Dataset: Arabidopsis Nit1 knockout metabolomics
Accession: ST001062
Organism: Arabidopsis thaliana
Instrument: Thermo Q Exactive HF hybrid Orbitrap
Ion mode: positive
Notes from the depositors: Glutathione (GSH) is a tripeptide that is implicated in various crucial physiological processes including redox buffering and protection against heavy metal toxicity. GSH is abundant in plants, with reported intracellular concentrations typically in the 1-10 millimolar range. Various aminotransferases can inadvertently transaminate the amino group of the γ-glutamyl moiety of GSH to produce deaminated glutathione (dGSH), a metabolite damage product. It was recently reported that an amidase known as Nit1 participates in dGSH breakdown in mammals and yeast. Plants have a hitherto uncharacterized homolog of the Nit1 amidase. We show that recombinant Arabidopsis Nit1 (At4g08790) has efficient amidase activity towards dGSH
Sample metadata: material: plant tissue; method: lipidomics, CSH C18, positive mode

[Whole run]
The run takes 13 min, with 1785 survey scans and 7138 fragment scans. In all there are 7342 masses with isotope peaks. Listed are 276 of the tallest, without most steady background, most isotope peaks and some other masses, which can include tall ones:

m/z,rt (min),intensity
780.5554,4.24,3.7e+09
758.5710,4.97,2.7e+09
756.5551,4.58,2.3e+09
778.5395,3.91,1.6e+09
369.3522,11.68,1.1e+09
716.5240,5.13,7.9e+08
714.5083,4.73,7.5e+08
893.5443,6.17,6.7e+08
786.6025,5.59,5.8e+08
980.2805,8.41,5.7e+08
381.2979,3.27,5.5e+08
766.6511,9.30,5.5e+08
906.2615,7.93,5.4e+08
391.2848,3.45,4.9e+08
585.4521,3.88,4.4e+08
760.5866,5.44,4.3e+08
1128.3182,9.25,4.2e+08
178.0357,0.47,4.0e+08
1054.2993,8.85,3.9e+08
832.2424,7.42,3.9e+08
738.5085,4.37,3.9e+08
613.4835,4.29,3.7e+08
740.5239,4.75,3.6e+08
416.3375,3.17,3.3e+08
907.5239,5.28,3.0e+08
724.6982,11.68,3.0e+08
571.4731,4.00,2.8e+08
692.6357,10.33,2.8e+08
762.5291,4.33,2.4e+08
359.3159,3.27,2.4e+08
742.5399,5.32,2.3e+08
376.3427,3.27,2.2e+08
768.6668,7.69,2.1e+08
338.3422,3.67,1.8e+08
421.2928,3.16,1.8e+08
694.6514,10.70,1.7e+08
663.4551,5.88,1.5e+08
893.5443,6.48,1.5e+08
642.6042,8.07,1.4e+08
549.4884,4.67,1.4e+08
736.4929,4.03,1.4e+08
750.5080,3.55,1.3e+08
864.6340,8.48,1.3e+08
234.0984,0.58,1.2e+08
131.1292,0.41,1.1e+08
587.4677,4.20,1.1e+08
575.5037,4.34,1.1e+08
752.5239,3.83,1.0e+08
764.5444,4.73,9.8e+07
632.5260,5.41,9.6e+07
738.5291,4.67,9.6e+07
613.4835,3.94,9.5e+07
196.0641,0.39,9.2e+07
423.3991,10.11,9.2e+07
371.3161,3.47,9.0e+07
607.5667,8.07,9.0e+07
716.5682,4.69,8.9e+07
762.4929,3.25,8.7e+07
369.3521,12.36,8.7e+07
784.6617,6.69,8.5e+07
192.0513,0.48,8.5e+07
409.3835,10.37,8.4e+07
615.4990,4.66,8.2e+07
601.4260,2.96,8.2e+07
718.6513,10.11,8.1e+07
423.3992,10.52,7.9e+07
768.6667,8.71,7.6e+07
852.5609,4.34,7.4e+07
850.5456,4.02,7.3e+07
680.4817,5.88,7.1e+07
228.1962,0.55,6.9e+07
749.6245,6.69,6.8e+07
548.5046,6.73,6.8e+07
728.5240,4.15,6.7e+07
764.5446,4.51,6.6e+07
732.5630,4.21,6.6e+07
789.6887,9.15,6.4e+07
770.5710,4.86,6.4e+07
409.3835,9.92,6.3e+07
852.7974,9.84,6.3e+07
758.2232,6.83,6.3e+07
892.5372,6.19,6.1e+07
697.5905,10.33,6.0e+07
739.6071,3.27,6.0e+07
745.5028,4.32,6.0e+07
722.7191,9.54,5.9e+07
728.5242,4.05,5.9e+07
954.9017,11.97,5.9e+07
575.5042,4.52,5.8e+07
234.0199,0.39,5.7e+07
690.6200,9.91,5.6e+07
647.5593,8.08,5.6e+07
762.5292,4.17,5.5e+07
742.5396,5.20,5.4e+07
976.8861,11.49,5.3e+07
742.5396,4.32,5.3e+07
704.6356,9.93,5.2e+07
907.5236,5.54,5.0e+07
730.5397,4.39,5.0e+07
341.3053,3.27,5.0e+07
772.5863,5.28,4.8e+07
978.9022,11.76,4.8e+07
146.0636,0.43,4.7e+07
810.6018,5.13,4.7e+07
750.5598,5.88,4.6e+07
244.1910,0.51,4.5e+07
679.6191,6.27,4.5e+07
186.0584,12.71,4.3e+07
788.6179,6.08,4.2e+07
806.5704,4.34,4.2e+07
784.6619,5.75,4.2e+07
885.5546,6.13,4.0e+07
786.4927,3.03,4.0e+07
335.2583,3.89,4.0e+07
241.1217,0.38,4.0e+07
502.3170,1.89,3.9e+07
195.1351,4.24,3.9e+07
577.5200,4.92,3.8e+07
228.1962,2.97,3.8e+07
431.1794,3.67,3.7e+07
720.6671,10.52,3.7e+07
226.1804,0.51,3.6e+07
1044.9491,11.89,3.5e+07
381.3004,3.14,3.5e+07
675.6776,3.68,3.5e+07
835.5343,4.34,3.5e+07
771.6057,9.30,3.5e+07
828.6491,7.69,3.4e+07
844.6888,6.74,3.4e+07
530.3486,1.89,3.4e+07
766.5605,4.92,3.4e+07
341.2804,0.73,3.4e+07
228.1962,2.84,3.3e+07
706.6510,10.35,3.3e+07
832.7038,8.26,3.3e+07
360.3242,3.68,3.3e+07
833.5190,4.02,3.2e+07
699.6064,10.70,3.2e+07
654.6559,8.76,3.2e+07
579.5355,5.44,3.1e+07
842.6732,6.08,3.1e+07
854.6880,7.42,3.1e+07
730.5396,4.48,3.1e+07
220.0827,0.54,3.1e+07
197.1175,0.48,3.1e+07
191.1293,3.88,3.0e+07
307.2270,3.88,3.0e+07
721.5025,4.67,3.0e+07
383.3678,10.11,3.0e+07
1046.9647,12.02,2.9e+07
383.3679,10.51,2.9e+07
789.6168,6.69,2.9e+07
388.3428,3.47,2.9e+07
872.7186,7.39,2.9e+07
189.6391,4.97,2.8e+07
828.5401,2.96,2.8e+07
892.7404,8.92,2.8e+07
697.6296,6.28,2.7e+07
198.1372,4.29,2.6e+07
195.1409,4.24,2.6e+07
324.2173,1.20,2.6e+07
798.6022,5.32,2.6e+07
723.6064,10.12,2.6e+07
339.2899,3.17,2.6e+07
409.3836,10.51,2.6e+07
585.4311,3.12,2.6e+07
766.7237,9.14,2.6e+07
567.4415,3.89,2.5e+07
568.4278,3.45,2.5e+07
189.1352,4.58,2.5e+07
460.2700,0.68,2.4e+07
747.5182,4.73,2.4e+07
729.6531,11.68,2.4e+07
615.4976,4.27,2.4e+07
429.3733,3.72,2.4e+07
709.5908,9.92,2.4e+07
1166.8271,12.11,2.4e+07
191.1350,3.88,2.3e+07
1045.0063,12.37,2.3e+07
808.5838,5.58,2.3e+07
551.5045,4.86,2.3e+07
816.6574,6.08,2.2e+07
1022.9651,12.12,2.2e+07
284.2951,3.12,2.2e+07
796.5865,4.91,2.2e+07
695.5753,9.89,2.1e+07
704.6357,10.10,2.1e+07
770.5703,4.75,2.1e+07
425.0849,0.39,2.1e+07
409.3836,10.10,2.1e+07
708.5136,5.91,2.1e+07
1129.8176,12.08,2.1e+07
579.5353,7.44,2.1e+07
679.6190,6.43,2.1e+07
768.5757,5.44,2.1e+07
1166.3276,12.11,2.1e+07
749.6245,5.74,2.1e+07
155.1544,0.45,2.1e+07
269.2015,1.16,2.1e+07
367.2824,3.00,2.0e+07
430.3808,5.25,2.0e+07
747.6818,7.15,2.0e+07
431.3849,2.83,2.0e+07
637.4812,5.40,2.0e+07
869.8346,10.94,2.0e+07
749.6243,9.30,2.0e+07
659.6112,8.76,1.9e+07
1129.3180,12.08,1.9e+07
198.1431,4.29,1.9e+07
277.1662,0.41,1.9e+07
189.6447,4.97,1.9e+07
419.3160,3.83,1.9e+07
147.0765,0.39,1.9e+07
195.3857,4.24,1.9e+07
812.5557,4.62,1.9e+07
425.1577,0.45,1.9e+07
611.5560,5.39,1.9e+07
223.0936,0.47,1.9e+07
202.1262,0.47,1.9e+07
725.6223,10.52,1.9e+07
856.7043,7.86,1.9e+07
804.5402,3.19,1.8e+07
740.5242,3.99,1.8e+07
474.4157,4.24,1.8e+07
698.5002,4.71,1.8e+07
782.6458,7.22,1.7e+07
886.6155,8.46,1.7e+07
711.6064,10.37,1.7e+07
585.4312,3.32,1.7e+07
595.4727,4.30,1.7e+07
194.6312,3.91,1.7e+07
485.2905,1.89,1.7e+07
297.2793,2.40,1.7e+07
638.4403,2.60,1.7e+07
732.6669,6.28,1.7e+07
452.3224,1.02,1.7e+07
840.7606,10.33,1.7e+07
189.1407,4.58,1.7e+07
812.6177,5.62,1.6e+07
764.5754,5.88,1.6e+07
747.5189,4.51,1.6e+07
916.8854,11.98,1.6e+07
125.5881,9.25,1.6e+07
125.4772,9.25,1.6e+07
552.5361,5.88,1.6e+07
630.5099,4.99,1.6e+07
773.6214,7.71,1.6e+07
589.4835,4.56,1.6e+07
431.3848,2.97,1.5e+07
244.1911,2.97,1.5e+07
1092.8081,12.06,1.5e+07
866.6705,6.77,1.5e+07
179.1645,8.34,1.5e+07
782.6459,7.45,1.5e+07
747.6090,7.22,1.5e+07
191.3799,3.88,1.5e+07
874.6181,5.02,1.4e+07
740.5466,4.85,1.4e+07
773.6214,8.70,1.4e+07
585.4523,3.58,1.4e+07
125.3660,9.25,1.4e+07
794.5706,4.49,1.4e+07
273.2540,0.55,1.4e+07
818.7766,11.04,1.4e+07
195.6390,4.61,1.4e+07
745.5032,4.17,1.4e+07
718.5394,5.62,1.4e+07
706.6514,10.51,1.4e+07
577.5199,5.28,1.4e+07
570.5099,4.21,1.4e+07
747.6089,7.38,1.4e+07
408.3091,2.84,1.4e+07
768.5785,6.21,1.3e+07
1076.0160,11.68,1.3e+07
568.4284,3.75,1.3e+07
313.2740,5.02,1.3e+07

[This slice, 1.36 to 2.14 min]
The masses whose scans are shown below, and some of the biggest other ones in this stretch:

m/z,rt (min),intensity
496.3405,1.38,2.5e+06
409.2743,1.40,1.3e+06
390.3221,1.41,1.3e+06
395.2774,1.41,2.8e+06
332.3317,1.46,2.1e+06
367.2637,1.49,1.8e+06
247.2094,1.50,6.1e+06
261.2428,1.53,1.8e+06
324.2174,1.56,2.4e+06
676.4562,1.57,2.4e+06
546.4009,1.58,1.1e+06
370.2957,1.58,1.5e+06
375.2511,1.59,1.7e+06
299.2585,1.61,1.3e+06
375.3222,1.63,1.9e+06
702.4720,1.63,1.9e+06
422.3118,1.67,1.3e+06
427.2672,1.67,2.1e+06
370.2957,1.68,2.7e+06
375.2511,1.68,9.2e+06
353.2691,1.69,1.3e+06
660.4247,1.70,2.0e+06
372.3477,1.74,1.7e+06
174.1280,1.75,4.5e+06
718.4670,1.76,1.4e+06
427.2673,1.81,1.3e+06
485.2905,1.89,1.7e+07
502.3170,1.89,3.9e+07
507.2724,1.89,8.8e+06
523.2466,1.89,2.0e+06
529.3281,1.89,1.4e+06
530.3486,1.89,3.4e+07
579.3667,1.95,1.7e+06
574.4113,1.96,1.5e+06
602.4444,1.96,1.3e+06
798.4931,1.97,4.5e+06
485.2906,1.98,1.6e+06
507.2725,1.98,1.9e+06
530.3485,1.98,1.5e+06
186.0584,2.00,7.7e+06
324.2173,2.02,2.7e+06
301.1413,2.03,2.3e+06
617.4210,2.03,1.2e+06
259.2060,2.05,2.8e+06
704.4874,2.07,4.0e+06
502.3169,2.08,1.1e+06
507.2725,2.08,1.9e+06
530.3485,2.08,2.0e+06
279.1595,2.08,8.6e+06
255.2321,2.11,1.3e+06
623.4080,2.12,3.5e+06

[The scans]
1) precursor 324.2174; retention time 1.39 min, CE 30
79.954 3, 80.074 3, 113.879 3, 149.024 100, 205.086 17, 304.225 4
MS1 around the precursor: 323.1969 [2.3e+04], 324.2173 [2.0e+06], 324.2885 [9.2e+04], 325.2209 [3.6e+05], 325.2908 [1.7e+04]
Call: Ion C18H30NO4+, likely [M+NH4]+ of C18H26O4; structure open. Confidence 0.96. Class: Benzene and substituted derivatives.
Structure candidates for C18H26O4 [M+NH4]+, most likely first:
- 13% 1-O-butyl 2-O-hexyl benzene-1,2-dicarboxylate, CCCCCCOC(=O)c1ccccc1C(=O)OCCCC
- 87% not listed
Peak formulas, by exact mass:
- 149.024: C8H5O3+

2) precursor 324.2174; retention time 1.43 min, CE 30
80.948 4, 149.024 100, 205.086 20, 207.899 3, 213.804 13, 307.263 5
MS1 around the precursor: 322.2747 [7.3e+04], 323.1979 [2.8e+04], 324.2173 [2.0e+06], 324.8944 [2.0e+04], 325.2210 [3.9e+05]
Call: Ion C18H30NO4+, likely [M+NH4]+ of C18H26O4; structure open. Confidence 0.97. Class: Benzene and substituted derivatives.
Structure candidates for C18H26O4 [M+NH4]+, most likely first:
- 12% 1-O-butyl 2-O-hexyl benzene-1,2-dicarboxylate, CCCCCCOC(=O)c1ccccc1C(=O)OCCCC
- 88% not listed
Peak formulas, by exact mass:
- 149.024: C8H5O3+

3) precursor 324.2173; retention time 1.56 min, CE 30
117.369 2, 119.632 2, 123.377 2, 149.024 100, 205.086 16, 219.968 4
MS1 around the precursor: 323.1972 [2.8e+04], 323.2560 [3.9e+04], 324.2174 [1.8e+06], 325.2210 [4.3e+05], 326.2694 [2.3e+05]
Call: Ion formula probably C18H30NO4+. Confidence 0.77. Class: Benzene and substituted derivatives.
Peak formulas, by exact mass:
- 149.024: C8H5O3+

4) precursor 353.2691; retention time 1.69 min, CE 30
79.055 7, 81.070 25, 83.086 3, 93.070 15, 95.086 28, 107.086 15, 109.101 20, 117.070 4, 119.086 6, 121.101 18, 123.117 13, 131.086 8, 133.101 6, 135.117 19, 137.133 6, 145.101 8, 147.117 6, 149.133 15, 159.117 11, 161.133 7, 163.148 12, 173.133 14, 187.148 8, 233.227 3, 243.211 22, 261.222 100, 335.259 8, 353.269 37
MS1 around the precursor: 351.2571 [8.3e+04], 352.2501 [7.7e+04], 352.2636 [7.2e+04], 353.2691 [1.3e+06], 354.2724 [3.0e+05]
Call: Tentatively the lipid MG 18:3 (C21H36O4, [M+H]+). Confidence 0.57.
Peak formulas, by exact mass:
- 79.055: C6H7+
- 81.070: C6H9+
- 93.070: C7H9+
- 95.086: C7H11+
- 107.086: C8H11+
- 109.101: C8H13+
- 119.086: C9H11+
- 123.117: C9H15+
- 131.086: C10H11+
- 133.101: C10H13+
- 135.117: C10H15+
- 137.133: C10H17+
- 145.101: C11H13+
- 147.117: C11H15+
- 149.133: C11H17+
- 159.117: C12H15+
- 161.133: C12H17+
- 163.148: C12H19+
- 173.133: C13H17+
- 187.148: C14H19+
- 243.211: C18H27+
- 261.222: C18H29O+
- 335.259: C21H35O3+
- 353.269: precursor

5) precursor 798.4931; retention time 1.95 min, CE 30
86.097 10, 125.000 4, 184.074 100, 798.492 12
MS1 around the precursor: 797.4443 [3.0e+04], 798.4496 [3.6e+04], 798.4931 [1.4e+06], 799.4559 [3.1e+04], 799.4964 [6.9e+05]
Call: Ion formula probably C42H73NO11P+. Confidence 0.70. Class: Glycerophospholipids.
Peak formulas, by exact mass:
- 86.097: C5H12N+
- 125.000: C2H6O4P+
- 184.074: C5H15NO4P+
- 798.492: precursor

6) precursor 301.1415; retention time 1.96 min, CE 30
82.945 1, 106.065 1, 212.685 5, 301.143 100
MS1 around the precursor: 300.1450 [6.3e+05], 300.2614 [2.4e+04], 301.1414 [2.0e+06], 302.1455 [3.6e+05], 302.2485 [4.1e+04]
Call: Composition C16H22NaO4+; not identified further. This scan alone may not settle the call.

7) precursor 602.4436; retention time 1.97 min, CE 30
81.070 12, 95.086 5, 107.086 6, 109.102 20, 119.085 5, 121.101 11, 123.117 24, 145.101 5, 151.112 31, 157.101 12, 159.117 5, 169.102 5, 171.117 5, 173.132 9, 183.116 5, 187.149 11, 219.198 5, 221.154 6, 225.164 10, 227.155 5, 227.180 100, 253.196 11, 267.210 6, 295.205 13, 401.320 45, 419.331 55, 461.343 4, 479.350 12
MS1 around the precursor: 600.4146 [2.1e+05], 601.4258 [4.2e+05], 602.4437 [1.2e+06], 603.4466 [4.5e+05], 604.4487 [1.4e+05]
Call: Small ions: 159.117 C12H15+, 157.101 C12H13+, 151.112 C10H15O+, 123.117 C9H15+, 109.102 C8H13+, 107.086 C8H11+, 95.086 C7H11+, 81.070 C6H9+. No formula scored well. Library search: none.

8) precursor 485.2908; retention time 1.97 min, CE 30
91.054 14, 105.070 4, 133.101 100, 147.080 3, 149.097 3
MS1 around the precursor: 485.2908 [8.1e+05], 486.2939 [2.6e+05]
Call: Level 3: C29H40O6 | [M+H]+ | CCCc1ccc(C2OC(C(O)CO)C3OC(c4ccc(CCC)cc4)OC(CCC)C3O2)cc1 or isomer. Class: Benzenoids > Benzene and substituted derivatives.
Peak formulas, by exact mass:
- 91.054: C7H7+
- 105.070: C8H9+
- 133.101: C10H13+
- 147.080: C10H11O+
- 149.097: C10H13O+

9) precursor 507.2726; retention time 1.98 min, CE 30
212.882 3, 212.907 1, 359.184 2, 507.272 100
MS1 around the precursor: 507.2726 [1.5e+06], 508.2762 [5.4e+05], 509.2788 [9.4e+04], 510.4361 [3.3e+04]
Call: Comes out with scan 8, and together they fit one molecule, C29H40O6, as [M+H]+ there and [M+Na]+ here. That would make the ion C29H40NaO6+.

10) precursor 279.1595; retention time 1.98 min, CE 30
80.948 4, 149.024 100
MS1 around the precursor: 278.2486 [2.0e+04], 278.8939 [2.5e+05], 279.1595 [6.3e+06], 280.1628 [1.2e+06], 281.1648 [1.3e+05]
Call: Ion C16H23O4+, likely [M+H]+ of C16H22O4; structure open. Confidence 0.77. Class: Benzene and substituted derivatives.
Structure candidates for C16H22O4 [M+H]+, most likely first:
- 41% Dibutyl phthalate, CCCCOC(=O)c1ccccc1C(=O)OCCCC
- 59% not listed
Peak formulas, by exact mass:
- 149.024: C8H5O3+

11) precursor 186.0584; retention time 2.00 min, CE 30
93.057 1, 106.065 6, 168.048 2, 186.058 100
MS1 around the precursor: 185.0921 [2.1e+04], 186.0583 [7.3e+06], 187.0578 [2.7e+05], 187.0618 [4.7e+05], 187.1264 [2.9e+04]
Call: Ion formula probably C8H12NO2S+. This spectrum alone may not be enough to confirm it. Confidence 0.73.
Peak formulas, by exact mass:
- 93.057: C6H7N+•
- 106.065: C7H8N+
- 168.048: C8H10NOS+
- 186.058: precursor

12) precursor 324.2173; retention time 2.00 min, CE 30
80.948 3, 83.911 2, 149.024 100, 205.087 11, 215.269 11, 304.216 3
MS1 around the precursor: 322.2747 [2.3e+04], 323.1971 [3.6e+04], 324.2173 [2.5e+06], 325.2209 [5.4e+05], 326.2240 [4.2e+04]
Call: Tentatively 2-O-(3-methylbutyl) 1-O-pentyl benzene-1,2-dicarboxylate, CCCCCOC(=O)c1ccccc1C(=O)OCCC(C)C or a related isomer (C18H26O4, [M+NH4]+). Confidence 0.51. Class: Benzene and substituted derivatives.
Peak formulas, by exact mass:
- 149.024: C8H5O3+

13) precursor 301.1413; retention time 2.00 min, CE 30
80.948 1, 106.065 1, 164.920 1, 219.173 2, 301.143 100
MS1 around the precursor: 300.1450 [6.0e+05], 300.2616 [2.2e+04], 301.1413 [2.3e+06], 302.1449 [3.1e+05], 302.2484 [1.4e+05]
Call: Composition C16H22NaO4+; not identified further. This scan alone may not settle the call.

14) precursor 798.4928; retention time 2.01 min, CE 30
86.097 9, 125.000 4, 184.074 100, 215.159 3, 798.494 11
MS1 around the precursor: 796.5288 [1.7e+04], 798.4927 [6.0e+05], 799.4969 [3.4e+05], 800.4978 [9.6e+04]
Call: Ion formula probably C42H73NO11P+. Confidence 0.70. Class: Glycerophospholipids.
Peak formulas, by exact mass:
- 86.097: C5H12N+
- 125.000: C2H6O4P+
- 184.074: C5H15NO4P+
- 798.494: precursor

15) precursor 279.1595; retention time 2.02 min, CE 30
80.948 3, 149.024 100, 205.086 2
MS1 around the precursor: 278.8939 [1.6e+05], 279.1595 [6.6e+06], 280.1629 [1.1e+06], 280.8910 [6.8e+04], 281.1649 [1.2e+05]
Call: Tentatively Dibutyl phthalate, CCCCOC(=O)c1ccccc1C(=O)OCCCC or a related isomer (C16H22O4, [M+H]+). Confidence 0.61. Class: Benzene and substituted derivatives.
Structure candidates for C16H22O4 [M+H]+, most likely first:
- 47% Dibutyl phthalate, CCCCOC(=O)c1ccccc1C(=O)OCCCC
- 5% Diisobutyl phthalate, CC(C)COC(=O)c1ccccc1C(=O)OCC(C)C
- 4% Octyl hydrogen phthalate, CCCCCCCCOC(=O)c1ccccc1C(=O)O
- 3% Butyl isobutyl phthalate, CCCCOC(=O)c1ccccc1C(=O)OCC(C)C
- 41% not listed
Peak formulas, by exact mass:
- 149.024: C8H5O3+

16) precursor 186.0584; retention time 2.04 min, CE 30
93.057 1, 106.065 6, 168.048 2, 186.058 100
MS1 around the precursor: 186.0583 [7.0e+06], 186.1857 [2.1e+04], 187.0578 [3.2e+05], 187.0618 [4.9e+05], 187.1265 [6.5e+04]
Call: Ion formula probably C8H12NO2S+. This spectrum alone may not be enough to confirm it. Confidence 0.73.
Peak formulas, by exact mass:
- 93.057: C6H7N+•
- 106.065: C7H8N+
- 168.048: C8H10NOS+
- 186.058: precursor

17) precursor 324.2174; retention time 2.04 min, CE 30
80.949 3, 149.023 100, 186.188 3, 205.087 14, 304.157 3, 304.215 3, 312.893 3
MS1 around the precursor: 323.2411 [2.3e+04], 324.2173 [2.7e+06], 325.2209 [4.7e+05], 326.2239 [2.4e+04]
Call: Ion C18H30NO4+, likely [M+NH4]+ of C18H26O4; structure open. Confidence 0.98. Class: Benzene and substituted derivatives.
Structure candidates for C18H26O4 [M+NH4]+, most likely first:
- 12% 1-O-butyl 2-O-hexyl benzene-1,2-dicarboxylate, CCCCCCOC(=O)c1ccccc1C(=O)OCCCC
- 88% not listed
Peak formulas, by exact mass:
- 149.023: C8H5O3+

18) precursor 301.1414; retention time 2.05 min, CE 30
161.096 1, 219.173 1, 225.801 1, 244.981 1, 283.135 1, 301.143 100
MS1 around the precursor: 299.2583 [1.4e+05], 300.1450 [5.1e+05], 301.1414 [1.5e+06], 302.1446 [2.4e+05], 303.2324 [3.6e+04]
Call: Composition C16H22NaO4+; not identified further. This scan alone may not settle the call.

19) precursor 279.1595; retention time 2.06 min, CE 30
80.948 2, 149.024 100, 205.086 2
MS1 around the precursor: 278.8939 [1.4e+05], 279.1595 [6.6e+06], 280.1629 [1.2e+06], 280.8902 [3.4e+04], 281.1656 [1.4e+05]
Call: Tentatively Dibutyl phthalate, CCCCOC(=O)c1ccccc1C(=O)OCCCC or a related isomer (C16H22O4, [M+H]+). Confidence 0.61. Class: Benzene and substituted derivatives.
Structure candidates for C16H22O4 [M+H]+, most likely first:
- 47% Dibutyl phthalate, CCCCOC(=O)c1ccccc1C(=O)OCCCC
- 5% Diisobutyl phthalate, CC(C)COC(=O)c1ccccc1C(=O)OCC(C)C
- 4% Octyl hydrogen phthalate, CCCCCCCCOC(=O)c1ccccc1C(=O)O
- 44% not listed
Peak formulas, by exact mass:
- 149.024: C8H5O3+

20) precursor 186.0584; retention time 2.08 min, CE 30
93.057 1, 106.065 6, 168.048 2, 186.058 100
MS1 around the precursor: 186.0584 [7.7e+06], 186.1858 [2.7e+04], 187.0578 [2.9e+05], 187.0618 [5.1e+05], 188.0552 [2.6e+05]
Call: Ion formula probably C8H12NO2S+. This spectrum alone may not be enough to confirm it. Confidence 0.73.
Peak formulas, by exact mass:
- 93.057: C6H7N+•
- 106.065: C7H8N+
- 168.048: C8H10NOS+
- 186.058: precursor

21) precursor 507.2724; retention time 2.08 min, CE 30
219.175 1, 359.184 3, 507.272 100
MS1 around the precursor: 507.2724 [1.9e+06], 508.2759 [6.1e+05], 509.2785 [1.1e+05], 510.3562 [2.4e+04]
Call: Tentatively CCCc1ccc(C2OC(C(O)CO)C3OC(c4ccc(CCC)cc4)OC(CCC)C3O2)cc1 or a related isomer (C29H40O6, [M+Na]+). Confidence 0.61.
Structure candidates for C29H40O6 [M+Na]+, most likely first:
- 46% CCCc1ccc(C2OC(C(O)CO)C3OC(c4ccc(CCC)cc4)OC(CCC)C3O2)cc1
- 54% not listed
Peak formulas, by exact mass:
- 219.175: C15H23O+
- 359.184: C19H28NaO5+
- 507.272: precursor

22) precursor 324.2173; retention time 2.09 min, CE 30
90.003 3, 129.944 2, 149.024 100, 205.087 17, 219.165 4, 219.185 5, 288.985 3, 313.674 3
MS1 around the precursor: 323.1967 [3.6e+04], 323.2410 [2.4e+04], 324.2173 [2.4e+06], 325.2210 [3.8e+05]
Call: [M+NH4]+ of C18H26O4; probably Dipentyl phthalate, CCCCCOC(=O)c1ccccc1C(=O)OCCCCC or a near isomer. Confidence 0.84. Class: Benzene and substituted derivatives.
Peak formulas, by exact mass:
- 149.024: C8H5O3+

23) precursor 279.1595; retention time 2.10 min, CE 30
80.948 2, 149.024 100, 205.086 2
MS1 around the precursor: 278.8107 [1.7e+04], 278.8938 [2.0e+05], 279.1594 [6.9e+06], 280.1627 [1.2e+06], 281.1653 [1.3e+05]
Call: Tentatively Dibutyl phthalate, CCCCOC(=O)c1ccccc1C(=O)OCCCC or a related isomer (C16H22O4, [M+H]+). Confidence 0.61. Class: Benzene and substituted derivatives.
Structure candidates for C16H22O4 [M+H]+, most likely first:
- 47% Dibutyl phthalate, CCCCOC(=O)c1ccccc1C(=O)OCCCC
- 4% Diisobutyl phthalate, CC(C)COC(=O)c1ccccc1C(=O)OCC(C)C
- 3% Octyl hydrogen phthalate, CCCCCCCCOC(=O)c1ccccc1C(=O)O
- 3% Butyl isobutyl phthalate, CCCCOC(=O)c1ccccc1C(=O)OCC(C)C
- 43% not listed
Peak formulas, by exact mass:
- 149.024: C8H5O3+

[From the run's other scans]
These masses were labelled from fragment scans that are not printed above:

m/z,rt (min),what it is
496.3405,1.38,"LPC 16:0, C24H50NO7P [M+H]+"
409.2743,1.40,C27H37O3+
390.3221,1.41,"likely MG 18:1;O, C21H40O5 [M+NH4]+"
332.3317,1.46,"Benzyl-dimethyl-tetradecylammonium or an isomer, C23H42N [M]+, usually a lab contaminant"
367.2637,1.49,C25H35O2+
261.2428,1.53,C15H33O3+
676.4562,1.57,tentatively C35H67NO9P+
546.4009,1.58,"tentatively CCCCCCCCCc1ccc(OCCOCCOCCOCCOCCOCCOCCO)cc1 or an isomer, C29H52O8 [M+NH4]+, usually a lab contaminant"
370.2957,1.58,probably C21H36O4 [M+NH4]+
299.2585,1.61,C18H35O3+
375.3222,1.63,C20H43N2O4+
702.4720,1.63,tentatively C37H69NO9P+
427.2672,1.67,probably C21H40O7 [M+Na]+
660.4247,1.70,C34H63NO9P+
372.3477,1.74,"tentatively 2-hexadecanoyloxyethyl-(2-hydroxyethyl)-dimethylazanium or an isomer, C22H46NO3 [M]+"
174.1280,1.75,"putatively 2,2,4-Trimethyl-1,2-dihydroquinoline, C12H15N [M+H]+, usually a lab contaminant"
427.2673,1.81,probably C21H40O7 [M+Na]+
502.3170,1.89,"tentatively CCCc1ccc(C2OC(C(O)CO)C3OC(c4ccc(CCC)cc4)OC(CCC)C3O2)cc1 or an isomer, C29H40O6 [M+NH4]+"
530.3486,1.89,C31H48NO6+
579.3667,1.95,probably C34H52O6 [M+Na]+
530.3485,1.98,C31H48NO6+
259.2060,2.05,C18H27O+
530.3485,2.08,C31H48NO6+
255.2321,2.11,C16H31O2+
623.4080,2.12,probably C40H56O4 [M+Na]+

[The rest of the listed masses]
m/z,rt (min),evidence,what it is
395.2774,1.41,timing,probably [M+Na]+ of the molecule that gives 390.3221 (likely MG 18:1;O)
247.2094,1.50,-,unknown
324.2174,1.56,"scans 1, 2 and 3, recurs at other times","probably C18H26O4 [M+NH4]+ (perhaps background, or a peak's tail)"
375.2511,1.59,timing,probably [M+Na]+ of the molecule that gives 370.2957 (C21H36O4)
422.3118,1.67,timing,probably [M+NH4]+ of the molecule that gives 427.2672 (C21H40O7)
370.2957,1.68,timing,probably [M+NH4]+ of the molecule that gives 353.2691 (tentatively MG 18:3)
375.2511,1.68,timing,probably [M+Na]+ of the molecule that gives 353.2691 (tentatively MG 18:3)
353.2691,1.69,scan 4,"tentatively MG 18:3, C21H36O4 [M+H]+"
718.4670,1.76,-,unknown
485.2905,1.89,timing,probably [M+H]+ of the molecule that gives 502.3170 (C29H40O6)
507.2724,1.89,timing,probably [M+Na]+ of the molecule that gives 502.3170 (C29H40O6)
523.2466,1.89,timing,probably [M+K]+ of the molecule that gives 502.3170 (C29H40O6)
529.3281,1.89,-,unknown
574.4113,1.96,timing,probably [M+NH4]+ of the molecule that gives 579.3667 (C34H52O6)
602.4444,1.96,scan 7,unknown
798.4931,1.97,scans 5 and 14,tentatively C42H73NO11P+
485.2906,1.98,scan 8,"tentatively CCCc1ccc(C2OC(C(O)CO)C3OC(c4ccc(CCC)cc4)OC(CCC)C3O2)cc1 or an isomer, C29H40O6 [M+H]+"
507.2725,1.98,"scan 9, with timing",probably [M+Na]+ of the molecule that gives 485.2906 (C29H40O6)
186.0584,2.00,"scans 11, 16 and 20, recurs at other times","tentatively C8H12NO2S+ (perhaps background, or a peak's tail)"
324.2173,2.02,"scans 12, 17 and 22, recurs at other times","likely Dipentyl phthalate or an isomer, C18H26O4 [M+NH4]+, usually a lab contaminant (perhaps background, or a peak's tail)"
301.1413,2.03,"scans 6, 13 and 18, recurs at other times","probably C16H22NaO4+ (perhaps background, or a peak's tail)"
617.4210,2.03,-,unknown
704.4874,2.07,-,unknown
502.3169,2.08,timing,probably [M+NH4]+ of the molecule that gives 507.2725 (C29H40O6)
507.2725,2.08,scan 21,"tentatively CCCc1ccc(C2OC(C(O)CO)C3OC(c4ccc(CCC)cc4)OC(CCC)C3O2)cc1 or an isomer, C29H40O6 [M+Na]+"
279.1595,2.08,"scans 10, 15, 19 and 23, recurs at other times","tentatively Dibutyl phthalate or an isomer, C16H22O4 [M+H]+, usually a lab contaminant (perhaps background, or a peak's tail)"

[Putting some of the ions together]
- At 1.41 min, 2 masses probably come from one molecule, likely MG 18:1;O (C21H40O5): 390.3221 [M+NH4]+ and 395.2774 [M+Na]+.
- At 1.58 min, 2 masses probably come from one molecule, C21H36O4: 370.2957 [M+NH4]+ and 375.2511 [M+Na]+.
- At 1.67 min, 2 masses probably come from one molecule, C21H40O7: 427.2672 [M+Na]+ and 422.3118 [M+NH4]+.
- At 1.69 min, 3 masses probably come from one molecule, tentatively MG 18:3 (C21H36O4): 353.2691 [M+H]+, 375.2511 [M+Na]+ and 370.2957 [M+NH4]+.
- At 1.89 min, 4 masses probably come from one molecule, tentatively CCCc1ccc(C2OC(C(O)CO)C3OC(c4ccc(CCC)cc4)OC(CCC)C3O2)cc1 or an isomer (C29H40O6): 502.3170 [M+NH4]+, 485.2905 [M+H]+, 507.2724 [M+Na]+ and 523.2466 [M+K]+.
- At 1.95 min, 2 masses probably come from one molecule, C34H52O6: 579.3667 [M+Na]+ and 574.4113 [M+NH4]+.
- At 1.98 min, 2 masses probably come from one molecule, tentatively CCCc1ccc(C2OC(C(O)CO)C3OC(c4ccc(CCC)cc4)OC(CCC)C3O2)cc1 or an isomer (C29H40O6): 485.2906 [M+H]+ and 507.2725 [M+Na]+.
- At 2.08 min, 2 masses probably come from one molecule, tentatively CCCc1ccc(C2OC(C(O)CO)C3OC(c4ccc(CCC)cc4)OC(CCC)C3O2)cc1 or an isomer (C29H40O6): 507.2725 [M+Na]+ and 502.3169 [M+NH4]+.